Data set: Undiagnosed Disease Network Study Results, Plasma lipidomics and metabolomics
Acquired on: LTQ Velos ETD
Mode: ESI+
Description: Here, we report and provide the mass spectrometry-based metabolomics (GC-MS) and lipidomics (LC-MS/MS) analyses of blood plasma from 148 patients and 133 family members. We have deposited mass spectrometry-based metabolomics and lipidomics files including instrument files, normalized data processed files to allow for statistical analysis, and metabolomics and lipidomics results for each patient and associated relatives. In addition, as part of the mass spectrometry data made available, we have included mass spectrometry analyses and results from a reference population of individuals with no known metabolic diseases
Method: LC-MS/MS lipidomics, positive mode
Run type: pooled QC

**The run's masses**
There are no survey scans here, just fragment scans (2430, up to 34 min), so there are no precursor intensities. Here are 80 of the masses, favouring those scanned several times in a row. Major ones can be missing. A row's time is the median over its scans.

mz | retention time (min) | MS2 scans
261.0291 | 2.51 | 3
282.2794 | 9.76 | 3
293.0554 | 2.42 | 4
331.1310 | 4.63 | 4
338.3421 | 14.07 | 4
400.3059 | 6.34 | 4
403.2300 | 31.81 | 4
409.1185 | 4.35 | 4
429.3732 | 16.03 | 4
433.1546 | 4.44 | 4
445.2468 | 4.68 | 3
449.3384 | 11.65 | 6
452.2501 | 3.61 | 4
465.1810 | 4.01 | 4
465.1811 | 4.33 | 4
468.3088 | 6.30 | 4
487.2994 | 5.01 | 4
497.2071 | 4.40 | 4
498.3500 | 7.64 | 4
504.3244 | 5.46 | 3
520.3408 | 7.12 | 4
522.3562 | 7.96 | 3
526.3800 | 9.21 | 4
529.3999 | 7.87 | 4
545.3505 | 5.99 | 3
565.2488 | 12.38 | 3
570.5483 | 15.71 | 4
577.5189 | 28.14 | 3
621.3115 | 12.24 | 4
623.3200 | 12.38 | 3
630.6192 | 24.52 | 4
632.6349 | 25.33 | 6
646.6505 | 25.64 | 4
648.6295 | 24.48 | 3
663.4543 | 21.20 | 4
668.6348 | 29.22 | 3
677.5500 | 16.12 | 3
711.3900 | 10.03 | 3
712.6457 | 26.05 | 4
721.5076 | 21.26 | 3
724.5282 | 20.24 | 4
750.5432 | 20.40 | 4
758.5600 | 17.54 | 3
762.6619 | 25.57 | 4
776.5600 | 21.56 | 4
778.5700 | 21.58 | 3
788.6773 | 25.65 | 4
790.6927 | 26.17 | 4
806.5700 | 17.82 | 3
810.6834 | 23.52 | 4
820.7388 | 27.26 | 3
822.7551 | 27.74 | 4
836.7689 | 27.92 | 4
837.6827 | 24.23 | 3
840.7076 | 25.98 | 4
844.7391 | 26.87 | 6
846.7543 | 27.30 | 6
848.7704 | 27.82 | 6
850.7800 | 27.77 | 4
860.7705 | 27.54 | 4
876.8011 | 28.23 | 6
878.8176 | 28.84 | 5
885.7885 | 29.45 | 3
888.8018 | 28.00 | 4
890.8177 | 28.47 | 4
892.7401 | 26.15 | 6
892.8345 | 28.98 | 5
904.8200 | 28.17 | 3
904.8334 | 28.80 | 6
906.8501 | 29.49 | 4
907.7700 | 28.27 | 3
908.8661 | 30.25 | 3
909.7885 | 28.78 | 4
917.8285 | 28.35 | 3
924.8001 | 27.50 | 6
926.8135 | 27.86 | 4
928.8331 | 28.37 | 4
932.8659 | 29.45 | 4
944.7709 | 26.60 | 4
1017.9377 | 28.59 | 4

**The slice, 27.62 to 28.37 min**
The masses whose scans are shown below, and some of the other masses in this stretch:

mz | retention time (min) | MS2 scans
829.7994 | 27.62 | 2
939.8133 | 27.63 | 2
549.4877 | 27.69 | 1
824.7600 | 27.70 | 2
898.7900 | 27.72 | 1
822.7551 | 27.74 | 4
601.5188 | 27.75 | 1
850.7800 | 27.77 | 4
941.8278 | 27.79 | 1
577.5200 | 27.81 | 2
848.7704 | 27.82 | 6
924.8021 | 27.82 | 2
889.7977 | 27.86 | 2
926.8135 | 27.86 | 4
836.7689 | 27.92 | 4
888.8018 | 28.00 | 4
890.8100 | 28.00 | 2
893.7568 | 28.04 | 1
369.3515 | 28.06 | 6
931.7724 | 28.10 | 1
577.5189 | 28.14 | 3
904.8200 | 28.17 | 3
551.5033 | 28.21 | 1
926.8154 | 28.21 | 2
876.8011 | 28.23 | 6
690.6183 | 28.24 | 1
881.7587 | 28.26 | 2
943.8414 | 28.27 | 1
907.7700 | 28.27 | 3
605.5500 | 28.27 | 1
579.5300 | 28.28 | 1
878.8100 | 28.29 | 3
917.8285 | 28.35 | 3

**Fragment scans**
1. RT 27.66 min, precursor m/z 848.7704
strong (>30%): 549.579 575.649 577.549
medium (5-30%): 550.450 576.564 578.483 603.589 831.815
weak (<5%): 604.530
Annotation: Tentative composition C53H102NO6+. This scan alone may not settle the call.

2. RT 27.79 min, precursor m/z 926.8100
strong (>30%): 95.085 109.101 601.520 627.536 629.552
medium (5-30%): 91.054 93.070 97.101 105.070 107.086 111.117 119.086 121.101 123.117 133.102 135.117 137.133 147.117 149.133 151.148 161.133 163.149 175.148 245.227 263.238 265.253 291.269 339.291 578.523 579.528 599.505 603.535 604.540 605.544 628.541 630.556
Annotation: Tentative composition C59H106NO6+.

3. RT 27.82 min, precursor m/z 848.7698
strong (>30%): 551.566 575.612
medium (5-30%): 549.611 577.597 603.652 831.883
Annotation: Tentative composition C53H102NO6+.
Fragment ions:
575.612: C40H79O+

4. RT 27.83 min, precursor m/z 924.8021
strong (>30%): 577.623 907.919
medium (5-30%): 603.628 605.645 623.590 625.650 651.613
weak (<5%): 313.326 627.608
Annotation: Tentative composition C59H106NO6+.

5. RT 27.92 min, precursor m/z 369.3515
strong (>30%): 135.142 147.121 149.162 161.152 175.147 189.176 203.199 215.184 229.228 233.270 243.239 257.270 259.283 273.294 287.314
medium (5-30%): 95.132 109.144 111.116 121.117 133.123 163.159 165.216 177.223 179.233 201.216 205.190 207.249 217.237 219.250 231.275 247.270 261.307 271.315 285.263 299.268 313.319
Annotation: Ion formula C27H45+; adduct and structure open. This scan alone may not settle the call. Some main peaks are unassigned, so the spectrum may be mixed.

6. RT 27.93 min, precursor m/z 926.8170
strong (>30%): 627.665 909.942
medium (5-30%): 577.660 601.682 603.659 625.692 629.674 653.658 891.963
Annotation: Tentative composition C59H108NO6+. Some main peaks are unassigned, so the spectrum may be mixed.

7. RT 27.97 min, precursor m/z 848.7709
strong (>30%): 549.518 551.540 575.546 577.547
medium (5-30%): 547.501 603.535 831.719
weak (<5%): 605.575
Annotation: Ion formula C53H102NO6+; adduct and structure open. This scan alone may not settle the call.

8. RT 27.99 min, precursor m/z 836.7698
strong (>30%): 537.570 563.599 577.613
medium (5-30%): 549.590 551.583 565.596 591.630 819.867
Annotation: Tentative composition C52H102NO6+. This scan alone may not settle the call.

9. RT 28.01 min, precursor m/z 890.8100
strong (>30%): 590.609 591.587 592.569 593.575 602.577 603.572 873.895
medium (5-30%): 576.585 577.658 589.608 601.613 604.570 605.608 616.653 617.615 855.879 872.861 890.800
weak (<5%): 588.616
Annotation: Ion formula C56H106NO6+; adduct and structure open. What was isolated is the M+2 isotope of that ion.

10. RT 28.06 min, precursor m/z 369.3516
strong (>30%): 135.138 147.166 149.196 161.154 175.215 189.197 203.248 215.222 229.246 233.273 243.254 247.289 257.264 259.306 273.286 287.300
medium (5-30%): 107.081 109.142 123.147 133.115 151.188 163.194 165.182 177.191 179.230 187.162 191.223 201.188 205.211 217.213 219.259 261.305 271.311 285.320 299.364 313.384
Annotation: Ion formula C27H45+; adduct and structure open. This scan alone may not settle the call. Some main peaks are unassigned, so the spectrum may be mixed.

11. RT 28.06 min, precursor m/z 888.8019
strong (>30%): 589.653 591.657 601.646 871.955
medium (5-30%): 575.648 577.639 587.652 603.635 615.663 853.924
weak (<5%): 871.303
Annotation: Tentative composition C56H106NO6+. This scan alone may not settle the call.

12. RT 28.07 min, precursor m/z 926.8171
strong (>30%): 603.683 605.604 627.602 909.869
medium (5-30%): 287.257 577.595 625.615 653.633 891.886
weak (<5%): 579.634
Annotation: Ion formula C59H108NO6+; adduct and structure open.
Fragment ions:
577.595: C39H77O2+
603.683: C43H87+
605.604: C44H77+
625.615: C40H81O4+

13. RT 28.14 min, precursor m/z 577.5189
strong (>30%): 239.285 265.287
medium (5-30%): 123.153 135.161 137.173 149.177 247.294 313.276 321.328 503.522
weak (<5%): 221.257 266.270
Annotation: Tentative composition C37H69O4+. This scan alone may not settle the call.

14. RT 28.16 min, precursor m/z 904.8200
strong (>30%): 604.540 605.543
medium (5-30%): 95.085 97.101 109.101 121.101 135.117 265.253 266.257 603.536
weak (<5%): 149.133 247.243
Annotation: Tentative composition C57H108NO6+. What was isolated is the M+2 isotope of that ion.

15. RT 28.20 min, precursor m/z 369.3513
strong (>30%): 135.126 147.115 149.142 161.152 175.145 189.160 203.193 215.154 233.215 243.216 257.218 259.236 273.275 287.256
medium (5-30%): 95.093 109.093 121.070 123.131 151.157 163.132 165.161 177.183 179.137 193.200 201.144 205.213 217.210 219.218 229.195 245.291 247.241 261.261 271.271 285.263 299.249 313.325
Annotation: Tentative composition C27H45+. This scan alone may not settle the call. Some main peaks are unassigned, so the spectrum may be mixed.

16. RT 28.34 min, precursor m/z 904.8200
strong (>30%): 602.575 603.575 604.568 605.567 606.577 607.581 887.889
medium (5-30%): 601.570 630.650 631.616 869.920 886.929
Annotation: Tentative composition C57H108NO6+. What was isolated is the M+2 isotope of that ion.

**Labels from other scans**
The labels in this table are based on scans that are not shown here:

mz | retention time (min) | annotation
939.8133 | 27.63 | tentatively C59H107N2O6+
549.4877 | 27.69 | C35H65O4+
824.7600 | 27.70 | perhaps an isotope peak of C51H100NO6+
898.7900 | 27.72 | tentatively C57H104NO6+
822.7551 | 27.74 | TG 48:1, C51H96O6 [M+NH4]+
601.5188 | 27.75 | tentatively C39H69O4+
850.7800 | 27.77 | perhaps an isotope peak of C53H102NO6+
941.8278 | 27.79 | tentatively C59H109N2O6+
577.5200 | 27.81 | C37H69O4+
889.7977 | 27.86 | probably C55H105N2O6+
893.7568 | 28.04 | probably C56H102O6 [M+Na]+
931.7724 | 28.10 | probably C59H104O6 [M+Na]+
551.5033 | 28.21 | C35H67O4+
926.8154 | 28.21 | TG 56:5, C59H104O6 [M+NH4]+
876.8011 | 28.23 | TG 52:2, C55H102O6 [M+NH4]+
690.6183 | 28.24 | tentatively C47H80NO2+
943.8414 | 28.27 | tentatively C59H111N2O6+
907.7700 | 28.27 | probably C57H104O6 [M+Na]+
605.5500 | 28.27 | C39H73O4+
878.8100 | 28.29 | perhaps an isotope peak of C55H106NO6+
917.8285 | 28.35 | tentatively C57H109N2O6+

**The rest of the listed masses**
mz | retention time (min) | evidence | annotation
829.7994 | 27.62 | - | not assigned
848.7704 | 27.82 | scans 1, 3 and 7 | tentatively C53H102NO6+
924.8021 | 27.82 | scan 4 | tentatively C59H106NO6+
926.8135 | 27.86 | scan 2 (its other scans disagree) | perhaps an isotope peak of C59H106NO6+
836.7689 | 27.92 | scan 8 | tentatively C52H102NO6+
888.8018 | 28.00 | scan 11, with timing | probably [M+NH4]+ of the molecule that gives 893.7568 (C56H102O6)
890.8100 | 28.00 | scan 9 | perhaps an isotope peak of C56H106NO6+
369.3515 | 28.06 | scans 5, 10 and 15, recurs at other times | probably C27H45+ (the spectrum may be mixed) (perhaps background, or a peak's tail)
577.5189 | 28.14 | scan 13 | tentatively C37H69O4+
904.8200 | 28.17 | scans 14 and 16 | perhaps an isotope peak of C57H108NO6+
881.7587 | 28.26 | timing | probably [M+Na]+ of the molecule that gives 876.8011 (TG 52:2)
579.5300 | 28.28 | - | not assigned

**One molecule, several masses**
- At 28.04 min, 2 masses probably come from one molecule, C56H102O6: 893.7568 [M+Na]+ and 888.8018 [M+NH4]+.
- At 28.23 min, 2 masses probably come from one molecule, TG 52:2 (C55H102O6): 876.8011 [M+NH4]+ and 881.7587 [M+Na]+.